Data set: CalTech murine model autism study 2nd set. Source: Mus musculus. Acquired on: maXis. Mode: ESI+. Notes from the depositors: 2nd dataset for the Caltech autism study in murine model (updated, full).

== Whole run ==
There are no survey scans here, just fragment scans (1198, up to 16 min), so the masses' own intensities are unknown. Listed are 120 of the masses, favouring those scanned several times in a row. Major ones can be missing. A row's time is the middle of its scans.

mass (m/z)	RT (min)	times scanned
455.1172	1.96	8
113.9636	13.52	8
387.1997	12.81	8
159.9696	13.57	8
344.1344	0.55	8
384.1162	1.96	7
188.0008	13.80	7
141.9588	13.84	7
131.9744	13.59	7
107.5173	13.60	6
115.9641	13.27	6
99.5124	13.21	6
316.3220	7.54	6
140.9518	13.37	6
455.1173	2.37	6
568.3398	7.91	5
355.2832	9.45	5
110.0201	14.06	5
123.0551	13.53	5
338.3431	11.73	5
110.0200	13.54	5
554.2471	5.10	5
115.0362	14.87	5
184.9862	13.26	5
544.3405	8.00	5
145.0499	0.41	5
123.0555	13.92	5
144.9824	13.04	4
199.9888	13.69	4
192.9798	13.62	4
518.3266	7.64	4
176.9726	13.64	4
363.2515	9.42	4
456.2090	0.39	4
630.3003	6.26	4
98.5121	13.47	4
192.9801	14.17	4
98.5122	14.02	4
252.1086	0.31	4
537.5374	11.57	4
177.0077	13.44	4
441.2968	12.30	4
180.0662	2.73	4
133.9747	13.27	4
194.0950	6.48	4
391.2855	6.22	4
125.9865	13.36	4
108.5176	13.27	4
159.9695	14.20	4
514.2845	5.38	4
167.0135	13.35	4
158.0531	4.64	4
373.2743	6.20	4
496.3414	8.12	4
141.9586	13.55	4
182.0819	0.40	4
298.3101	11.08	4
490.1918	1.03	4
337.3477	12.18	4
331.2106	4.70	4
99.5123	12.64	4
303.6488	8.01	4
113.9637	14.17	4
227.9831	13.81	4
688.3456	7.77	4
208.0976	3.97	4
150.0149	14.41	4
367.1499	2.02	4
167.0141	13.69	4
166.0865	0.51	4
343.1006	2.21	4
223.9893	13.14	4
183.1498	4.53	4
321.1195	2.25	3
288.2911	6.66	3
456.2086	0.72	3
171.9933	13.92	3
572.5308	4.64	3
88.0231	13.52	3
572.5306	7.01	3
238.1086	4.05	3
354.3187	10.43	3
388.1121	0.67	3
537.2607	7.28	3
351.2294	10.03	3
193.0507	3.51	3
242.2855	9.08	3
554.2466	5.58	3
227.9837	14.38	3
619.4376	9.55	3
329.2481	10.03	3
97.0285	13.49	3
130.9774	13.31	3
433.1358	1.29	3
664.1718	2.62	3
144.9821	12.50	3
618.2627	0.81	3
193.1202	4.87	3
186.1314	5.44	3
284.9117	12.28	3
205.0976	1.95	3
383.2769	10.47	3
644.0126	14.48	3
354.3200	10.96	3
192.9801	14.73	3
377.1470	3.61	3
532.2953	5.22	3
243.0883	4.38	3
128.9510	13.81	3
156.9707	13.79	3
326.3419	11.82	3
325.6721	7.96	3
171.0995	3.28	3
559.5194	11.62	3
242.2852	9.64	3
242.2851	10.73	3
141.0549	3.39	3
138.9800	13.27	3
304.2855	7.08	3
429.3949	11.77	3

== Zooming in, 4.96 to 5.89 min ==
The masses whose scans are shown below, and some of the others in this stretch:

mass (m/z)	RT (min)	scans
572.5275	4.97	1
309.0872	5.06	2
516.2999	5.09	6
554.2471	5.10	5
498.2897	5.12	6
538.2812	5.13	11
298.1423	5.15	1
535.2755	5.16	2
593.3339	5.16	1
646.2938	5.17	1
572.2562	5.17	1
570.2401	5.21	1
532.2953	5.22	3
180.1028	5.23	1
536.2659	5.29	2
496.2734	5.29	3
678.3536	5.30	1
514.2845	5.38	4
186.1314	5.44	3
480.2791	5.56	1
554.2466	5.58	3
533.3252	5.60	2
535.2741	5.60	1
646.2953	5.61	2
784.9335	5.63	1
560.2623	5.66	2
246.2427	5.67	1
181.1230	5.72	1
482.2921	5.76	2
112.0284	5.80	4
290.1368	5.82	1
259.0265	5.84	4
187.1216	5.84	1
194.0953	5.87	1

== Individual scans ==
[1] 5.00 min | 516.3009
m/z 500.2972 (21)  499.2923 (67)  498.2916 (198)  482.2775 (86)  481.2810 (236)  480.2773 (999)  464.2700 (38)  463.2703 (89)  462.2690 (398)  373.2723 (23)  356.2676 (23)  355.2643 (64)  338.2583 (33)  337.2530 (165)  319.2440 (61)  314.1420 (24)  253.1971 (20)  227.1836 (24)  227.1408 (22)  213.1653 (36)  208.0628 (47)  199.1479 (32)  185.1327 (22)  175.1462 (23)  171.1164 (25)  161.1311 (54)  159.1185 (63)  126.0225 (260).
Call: taurohyocholic acid, CC(CCC(=O)NCCS(=O)(=O)O)C1CCC2C3C(O)C(O)C4CC(O)CCC4(C)C3CCC12C or a close isomer (C26H45NO7S, [M+H]+).
Assigned peaks:
  m/z 126.0225 C2H8NO3S+
  m/z 208.0628 C7H14NO4S+
  m/z 337.2530 C24H33O+
  m/z 462.2690 C26H40NO4S+
  m/z 480.2773 C26H42NO5S+
  m/z 498.2916 C26H44NO6S+
Structure candidates for C26H45NO7S [M+H]+, most likely first:
  taurohyocholic acid, CC(CCC(=O)NCCS(=O)(=O)O)C1CCC2C3C(O)C(O)C4CC(O)CCC4(C)C3CCC12C (0.28)
  CC(CCC(=O)NCCS(=O)(=O)O)C1CCC2C3CC(O)C4CC(O)CCC4(C)C3CC(O)C12C (0.07)
  CC(CCC(=O)NCCS(=O)(=O)O)C1CCC2C3(O)CCC4CC(O)CCC4(C)C3CC(O)C12C (0.05)
  none of these (0.60)

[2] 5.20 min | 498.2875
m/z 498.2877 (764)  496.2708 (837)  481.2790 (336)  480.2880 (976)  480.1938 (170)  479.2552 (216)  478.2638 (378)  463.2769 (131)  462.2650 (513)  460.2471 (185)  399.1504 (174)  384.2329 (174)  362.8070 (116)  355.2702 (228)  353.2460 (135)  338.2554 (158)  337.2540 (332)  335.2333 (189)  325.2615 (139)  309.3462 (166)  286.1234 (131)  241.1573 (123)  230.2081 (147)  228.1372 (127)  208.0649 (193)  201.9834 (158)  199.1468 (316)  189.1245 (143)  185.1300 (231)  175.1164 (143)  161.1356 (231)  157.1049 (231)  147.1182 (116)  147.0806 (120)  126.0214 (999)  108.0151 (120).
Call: This mass peaks at the same time as that of scan 1, and together they fit one molecule, C26H45NO7S, as [M+H]+ there and [M+H-H2O]+ here. The ion is then C26H44NO6S+.

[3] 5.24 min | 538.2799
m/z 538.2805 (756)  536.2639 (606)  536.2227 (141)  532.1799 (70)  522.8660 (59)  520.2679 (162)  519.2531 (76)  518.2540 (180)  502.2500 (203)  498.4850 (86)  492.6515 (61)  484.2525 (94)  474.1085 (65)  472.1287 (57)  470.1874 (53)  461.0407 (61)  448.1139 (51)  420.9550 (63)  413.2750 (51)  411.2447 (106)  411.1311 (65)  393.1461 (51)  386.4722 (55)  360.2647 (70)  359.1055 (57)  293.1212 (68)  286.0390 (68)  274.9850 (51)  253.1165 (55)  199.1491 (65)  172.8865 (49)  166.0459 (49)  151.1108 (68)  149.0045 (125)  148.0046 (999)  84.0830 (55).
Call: This mass peaks at the same time as that of scan 1, and the two masses fit one molecule, C26H45NO7S, as [M+H]+ there and [M+Na]+ here. So this ion is probably C26H45NNaO7S+.
Assigned peaks:
  m/z 148.0046 C2H7NNaO3S+
  m/z 149.0045 C6H6NaOS+
  m/z 199.1491 C15H19+
  m/z 286.0390 C11H12NO6S+
  m/z 293.1212 C16H21O3S+
  m/z 520.2679 C26H43NNaO6S+
  m/z 538.2805 precursor
Structure candidates for C26H45NO7S [M+Na]+, most likely first:
  taurohyocholic acid, CC(CCC(=O)NCCS(=O)(=O)O)C1CCC2C3C(O)C(O)C4CC(O)CCC4(C)C3CCC12C (0.08)
  CC(CCC(=O)NCCS(=O)(=O)O)C1CCC2C3CC(O)C4CC(O)CCC4(C)C3CC(O)C12C (0.05)
  CC(CCC(=O)NCCS(=O)(=O)O)C1CCC2C3(O)CCC4CC(O)CCC4(C)C3CC(O)C12C (0.04)
  none of these (0.83)

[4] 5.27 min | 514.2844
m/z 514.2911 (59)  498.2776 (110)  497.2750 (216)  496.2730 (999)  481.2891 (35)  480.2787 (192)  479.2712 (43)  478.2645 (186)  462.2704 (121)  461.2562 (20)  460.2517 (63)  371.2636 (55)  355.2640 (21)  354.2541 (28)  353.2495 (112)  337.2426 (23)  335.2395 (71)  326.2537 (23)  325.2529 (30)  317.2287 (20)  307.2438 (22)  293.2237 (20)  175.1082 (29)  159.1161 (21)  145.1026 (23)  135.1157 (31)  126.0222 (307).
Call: Ion C26H44NO7S+, likely [M+H]+ of C26H43NO7S; structure open.
Assigned peaks:
  m/z 126.0222 C2H8NO3S+
  m/z 371.2636 C21H39O3S+
  m/z 460.2517 C26H38NO4S+
  m/z 478.2645 C26H40NO5S+
  m/z 496.2730 C26H42NO6S+
Structure candidates for C26H43NO7S [M+H]+, most likely first:
  CC(CCC(=O)NCCS(=O)(=O)O)C1CCC2C3C(=O)C(O)C4CC(O)CCC4(C)C3CCC12C (in silico) (0.11)
  7-oxo-taurodeoxycholate, CC(CCC(=O)NCCS(=O)(=O)O)C1CCC2C3C(=O)CC4CC(O)CCC4(C)C3CC(O)C12C (0.09)
  none of these (0.80)

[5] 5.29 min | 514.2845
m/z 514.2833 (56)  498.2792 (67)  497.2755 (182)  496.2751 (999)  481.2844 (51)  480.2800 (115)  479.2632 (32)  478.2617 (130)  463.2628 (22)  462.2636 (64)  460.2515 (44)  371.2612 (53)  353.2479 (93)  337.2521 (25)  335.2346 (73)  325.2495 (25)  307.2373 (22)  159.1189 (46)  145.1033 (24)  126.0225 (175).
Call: Ion C26H44NO7S+, likely [M+H]+ of C26H43NO7S; structure open. Class: Steroids and steroid derivatives.
Assigned peaks:
  m/z 126.0225 C2H8NO3S+
  m/z 353.2479 C24H33O2+
  m/z 460.2515 C26H38NO4S+
  m/z 478.2617 C26H40NO5S+
  m/z 496.2751 C26H42NO6S+
  m/z 514.2833 precursor
Structure candidates for C26H43NO7S [M+H]+, most likely first:
  CC(CCC(=O)NCCS(=O)(=O)O)C1CCC2C3C(=O)C(O)C4CC(O)CCC4(C)C3CCC12C (in silico) (0.11)
  7-oxo-taurodeoxycholate, CC(CCC(=O)NCCS(=O)(=O)O)C1CCC2C3C(=O)CC4CC(O)CCC4(C)C3CC(O)C12C (0.09)
  none of these (0.80)

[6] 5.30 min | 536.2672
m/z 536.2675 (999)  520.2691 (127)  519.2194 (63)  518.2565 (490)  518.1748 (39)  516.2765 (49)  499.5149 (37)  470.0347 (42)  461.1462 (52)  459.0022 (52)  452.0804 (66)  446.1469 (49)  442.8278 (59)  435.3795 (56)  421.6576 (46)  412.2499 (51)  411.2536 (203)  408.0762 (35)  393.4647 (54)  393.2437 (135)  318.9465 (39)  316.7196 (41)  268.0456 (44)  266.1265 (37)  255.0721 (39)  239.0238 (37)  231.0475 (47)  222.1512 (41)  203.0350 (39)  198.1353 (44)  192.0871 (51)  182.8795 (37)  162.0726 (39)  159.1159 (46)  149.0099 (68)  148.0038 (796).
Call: Ion C26H43NNaO7S+, likely [M+Na]+ of C26H43NO7S; structure open.
Assigned peaks:
  m/z 192.0871 C7H14NO5+
  m/z 222.1512 C10H24NO2S+
  m/z 239.0238 C7H11O7S+
  m/z 518.2565 C26H41NNaO6S+
  m/z 536.2675 precursor

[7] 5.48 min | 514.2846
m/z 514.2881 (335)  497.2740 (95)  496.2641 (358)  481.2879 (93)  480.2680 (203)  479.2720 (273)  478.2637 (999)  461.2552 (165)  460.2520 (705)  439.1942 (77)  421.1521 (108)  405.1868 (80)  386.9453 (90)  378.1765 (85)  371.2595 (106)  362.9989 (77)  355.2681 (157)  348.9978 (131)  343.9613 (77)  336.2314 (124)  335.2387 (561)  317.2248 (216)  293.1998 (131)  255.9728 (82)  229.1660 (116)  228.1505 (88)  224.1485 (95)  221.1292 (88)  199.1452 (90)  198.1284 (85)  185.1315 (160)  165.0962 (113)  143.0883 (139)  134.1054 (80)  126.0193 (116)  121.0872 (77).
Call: Ion C26H44NO7S+, likely [M+H]+ of C26H43NO7S; structure open.
Assigned peaks:
  m/z 121.0872 C5H13O3+
  m/z 126.0193 C5H4NO3+
  m/z 143.0883 C8H15S+
  m/z 185.1315 C14H17+
  m/z 198.1284 C14H16N+
  m/z 293.1998 C17H27NO3+•
  m/z 317.2248 C24H29+
  m/z 336.2314 C23H30NO+
  m/z 355.2681 C21H39O2S+
  m/z 460.2520 C26H38NO4S+
  m/z 478.2637 C26H40NO5S+
  m/z 479.2720 C26H41NO5S+•
  m/z 514.2881 precursor
Structure candidates for C26H43NO7S [M+H]+, most likely first:
  7-oxo-taurodeoxycholate, CC(CCC(=O)NCCS(=O)(=O)O)C1CCC2C3C(=O)CC4CC(O)CCC4(C)C3CC(O)C12C (0.34)
  none of these (0.66)

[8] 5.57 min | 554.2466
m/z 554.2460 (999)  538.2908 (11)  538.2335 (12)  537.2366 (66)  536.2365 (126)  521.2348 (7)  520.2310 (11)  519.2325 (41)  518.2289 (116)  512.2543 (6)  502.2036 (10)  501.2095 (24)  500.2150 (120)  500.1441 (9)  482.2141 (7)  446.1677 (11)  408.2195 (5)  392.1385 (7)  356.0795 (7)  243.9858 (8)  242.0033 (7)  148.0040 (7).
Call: Losses from the precursor: H2O to 536.2365, 2 H2O to 518.2289, 3 H2O to 500.2150.

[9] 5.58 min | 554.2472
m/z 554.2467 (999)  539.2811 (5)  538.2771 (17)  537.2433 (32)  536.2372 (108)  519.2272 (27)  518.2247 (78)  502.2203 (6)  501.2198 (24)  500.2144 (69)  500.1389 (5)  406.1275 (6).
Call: Ranked ion formulas (unconfirmed): C30H34F2N3O5+, score 0.15. Losses from the precursor: H2O to 536.2372, 2 H2O to 518.2247, 3 H2O to 500.2144.

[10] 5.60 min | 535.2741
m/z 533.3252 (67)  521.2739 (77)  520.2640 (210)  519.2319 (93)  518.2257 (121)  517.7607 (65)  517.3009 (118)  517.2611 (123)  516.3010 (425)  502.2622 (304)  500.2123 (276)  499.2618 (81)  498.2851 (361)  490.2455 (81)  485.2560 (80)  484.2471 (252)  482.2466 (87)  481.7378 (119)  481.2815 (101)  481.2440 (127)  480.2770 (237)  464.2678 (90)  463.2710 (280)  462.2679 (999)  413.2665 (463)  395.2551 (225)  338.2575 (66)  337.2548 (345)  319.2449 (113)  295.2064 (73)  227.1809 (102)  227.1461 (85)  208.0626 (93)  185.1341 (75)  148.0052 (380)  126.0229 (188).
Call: Losses from the precursor: H2O to 517.2611, 3 H2O to 481.2440.

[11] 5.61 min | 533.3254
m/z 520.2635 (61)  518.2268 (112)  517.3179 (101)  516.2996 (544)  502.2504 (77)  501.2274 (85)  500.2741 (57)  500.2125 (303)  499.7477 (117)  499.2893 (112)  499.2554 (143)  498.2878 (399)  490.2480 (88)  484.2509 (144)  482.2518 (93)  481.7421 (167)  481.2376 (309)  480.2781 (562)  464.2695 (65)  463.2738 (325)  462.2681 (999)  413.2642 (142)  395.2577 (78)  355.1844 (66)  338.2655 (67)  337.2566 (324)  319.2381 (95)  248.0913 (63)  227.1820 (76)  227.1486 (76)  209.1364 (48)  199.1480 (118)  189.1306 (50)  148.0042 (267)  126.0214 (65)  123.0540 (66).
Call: [M+NH4]+ of C26H45NO7S; probably Taurocholic acid, CC(CCC(=O)NCCS(=O)(=O)O)C1CCC2C3C(O)CC4CC(O)CCC4(C)C3CC(O)C12C or a near isomer. Class: Steroids and steroid derivatives.
Assigned peaks:
  m/z 189.1306 C10H21OS+
  m/z 199.1480 C15H19+
  m/z 209.1364 C13H21S+
  m/z 227.1486 C13H23OS+
  m/z 227.1820 C14H27S+
  m/z 248.0913 C13H14NO4+
  m/z 319.2381 C19H31N2O2+
  m/z 355.1844 C17H27N2O6+
  m/z 462.2681 C26H40NO4S+
  m/z 464.2695 C22H42NO7S+
  m/z 480.2781 C26H42NO5S+
  m/z 498.2878 C26H44NO6S+
  m/z 516.2996 C26H46NO7S+
Structure candidates for C26H45NO7S [M+NH4]+, most likely first:
  Taurocholic acid, CC(CCC(=O)NCCS(=O)(=O)O)C1CCC2C3C(O)CC4CC(O)CCC4(C)C3CC(O)C12C (0.31)
  CC(CCC(=O)NCCS(=O)(=O)O)C1CCC2C3(O)CCC4CC(O)CCC4(C)C3CC(O)C12C (0.09)
  CC(CCC(=O)NCCS(=O)(=O)O)C1CCC2C3C(O)CC4CC(O)CCC4(C)C3(O)CCC12C (0.05)
  CC1CC(O)CC2CC(O)C3C(CC(O)C4(C)C(C(C)CCC(=O)NCCS(=O)(=O)O)CCC34)C12 (0.05)
  CC(CCC(=O)NCCS(=O)(=O)O)C1C(O)CC2C3C(O)CC4CC(O)CCC4(C)C3CCC21C (0.04)
  none of these (0.46)

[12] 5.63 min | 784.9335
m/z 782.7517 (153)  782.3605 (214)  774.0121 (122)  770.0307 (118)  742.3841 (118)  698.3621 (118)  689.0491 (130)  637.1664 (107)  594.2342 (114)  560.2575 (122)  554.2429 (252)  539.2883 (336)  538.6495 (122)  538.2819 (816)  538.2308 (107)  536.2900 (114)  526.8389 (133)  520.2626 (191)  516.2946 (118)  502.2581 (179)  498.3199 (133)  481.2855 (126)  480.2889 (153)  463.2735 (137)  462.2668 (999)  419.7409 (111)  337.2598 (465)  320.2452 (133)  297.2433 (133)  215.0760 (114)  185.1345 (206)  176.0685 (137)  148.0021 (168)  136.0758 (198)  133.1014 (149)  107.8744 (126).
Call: Low-mass fragments fit 133.1014 C10H13+.

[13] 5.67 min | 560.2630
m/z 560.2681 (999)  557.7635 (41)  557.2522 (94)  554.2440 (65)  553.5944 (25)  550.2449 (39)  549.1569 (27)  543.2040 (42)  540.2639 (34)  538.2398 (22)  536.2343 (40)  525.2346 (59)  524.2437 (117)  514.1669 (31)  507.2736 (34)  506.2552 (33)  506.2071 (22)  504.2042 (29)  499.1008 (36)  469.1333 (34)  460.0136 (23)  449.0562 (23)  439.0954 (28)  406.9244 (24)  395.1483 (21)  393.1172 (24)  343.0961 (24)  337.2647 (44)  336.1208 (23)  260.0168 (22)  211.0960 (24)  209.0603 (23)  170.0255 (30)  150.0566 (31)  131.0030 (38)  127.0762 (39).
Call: Comes out with scan 11, and the two masses fit one molecule, C26H45NO7S, as [M+NH4]+ there and [M+2Na-H]+ here. Going by this scan only: Losses from the precursor: 2 H2O to 524.2437. Low-mass fragments fit 127.0762 C7H11O2+.

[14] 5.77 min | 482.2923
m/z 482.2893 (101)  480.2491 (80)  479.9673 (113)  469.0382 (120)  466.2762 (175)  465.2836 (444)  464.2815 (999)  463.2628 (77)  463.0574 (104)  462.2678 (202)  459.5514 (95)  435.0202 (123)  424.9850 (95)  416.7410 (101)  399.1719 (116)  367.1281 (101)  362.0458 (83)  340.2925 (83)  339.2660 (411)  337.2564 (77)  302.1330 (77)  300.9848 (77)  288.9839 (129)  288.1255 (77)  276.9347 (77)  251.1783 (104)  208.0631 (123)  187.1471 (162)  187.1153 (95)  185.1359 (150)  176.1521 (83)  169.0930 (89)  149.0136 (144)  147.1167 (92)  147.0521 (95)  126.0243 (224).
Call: Losses from the precursor: H2O to 464.2815. Low-mass fragments fit 147.1167 C11H15+.

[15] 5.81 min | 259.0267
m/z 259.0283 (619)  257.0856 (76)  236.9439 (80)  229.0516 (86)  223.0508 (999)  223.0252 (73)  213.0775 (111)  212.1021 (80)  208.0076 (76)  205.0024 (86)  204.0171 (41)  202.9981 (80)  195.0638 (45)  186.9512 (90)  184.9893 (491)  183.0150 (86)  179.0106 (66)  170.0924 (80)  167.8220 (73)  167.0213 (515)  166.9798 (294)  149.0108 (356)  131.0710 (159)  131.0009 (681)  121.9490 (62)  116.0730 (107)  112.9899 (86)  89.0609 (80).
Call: Likely metal adduct ion.

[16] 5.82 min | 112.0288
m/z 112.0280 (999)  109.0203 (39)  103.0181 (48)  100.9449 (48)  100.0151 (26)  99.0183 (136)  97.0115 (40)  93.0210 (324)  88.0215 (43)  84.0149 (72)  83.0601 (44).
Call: Unassigned.

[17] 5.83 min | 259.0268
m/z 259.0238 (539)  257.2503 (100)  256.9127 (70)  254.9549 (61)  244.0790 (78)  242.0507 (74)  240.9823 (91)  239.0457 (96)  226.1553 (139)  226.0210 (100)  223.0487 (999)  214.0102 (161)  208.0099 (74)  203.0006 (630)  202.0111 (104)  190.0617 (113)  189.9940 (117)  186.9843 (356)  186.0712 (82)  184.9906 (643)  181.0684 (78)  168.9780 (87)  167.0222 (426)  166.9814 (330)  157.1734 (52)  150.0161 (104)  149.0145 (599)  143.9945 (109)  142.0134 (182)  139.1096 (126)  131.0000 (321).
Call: Reads as iron adduct ion (FeC9H15O5+). This scan alone may not settle the call.

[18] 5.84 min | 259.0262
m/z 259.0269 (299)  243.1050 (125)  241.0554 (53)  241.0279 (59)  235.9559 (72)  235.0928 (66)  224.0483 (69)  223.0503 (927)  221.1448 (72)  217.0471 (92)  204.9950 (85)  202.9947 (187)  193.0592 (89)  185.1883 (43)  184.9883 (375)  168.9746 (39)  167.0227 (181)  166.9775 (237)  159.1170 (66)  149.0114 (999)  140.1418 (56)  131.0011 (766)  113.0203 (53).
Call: Likely metal adduct ion.

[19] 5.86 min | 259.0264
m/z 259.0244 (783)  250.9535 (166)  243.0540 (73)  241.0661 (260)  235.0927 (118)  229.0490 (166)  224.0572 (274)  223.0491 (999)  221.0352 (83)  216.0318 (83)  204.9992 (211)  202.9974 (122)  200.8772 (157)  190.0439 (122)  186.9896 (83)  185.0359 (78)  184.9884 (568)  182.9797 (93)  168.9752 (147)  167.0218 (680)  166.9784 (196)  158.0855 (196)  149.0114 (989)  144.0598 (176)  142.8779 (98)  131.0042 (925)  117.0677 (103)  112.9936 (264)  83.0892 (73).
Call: Likely metal adduct ion.

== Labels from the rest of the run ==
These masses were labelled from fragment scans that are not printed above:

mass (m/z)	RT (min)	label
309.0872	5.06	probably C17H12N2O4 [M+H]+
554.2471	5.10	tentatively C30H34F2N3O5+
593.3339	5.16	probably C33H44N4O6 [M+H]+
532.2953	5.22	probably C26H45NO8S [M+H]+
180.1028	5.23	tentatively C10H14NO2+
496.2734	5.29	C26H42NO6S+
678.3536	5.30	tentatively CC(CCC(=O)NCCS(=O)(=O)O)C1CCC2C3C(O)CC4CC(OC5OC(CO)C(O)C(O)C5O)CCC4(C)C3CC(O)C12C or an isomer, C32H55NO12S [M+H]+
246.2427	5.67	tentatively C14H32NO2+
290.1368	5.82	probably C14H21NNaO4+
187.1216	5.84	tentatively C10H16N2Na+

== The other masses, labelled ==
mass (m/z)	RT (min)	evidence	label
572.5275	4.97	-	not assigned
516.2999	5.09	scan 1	taurohyocholic acid or an isomer, C26H45NO7S [M+H]+
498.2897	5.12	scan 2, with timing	probably [M+H-H2O]+ of the molecule that gives 516.2999 (taurohyocholic acid or an isomer)
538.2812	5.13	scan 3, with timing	probably [M+Na]+ of the molecule that gives 516.2999 (taurohyocholic acid or an isomer)
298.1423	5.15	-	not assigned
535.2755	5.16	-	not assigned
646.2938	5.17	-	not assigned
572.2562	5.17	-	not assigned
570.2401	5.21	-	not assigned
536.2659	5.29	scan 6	probably C26H43NO7S [M+Na]+
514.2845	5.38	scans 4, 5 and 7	probably C26H43NO7S [M+H]+
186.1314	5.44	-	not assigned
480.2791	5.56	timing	probably [M+H-2H2O]+ of the molecule that gives 533.3252 (likely Taurocholic acid or an isomer)
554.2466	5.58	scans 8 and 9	not assigned
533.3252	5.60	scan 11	likely Taurocholic acid or an isomer, C26H45NO7S [M+NH4]+
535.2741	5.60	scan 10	not assigned
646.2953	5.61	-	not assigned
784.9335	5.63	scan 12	not assigned
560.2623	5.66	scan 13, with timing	probably [M+2Na-H]+ of the molecule that gives 533.3252 (likely Taurocholic acid or an isomer)
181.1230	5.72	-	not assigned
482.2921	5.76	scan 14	not assigned
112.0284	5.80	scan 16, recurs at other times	not assigned (perhaps background, or a peak's tail)
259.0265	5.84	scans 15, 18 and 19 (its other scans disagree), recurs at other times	probably a metal adduct ion (perhaps background, or a peak's tail)
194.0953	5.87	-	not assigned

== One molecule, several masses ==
- At 5.09 min, 3 masses probably come from one molecule, taurohyocholic acid or an isomer (C26H45NO7S): 516.2999 [M+H]+, 538.2812 [M+Na]+ and 498.2897 [M+H-H2O]+.
- At 5.60 min, 3 masses probably come from one molecule, likely Taurocholic acid or an isomer (C26H45NO7S): 533.3252 [M+NH4]+, 480.2791 [M+H-2H2O]+ and 560.2623 [M+2Na-H]+.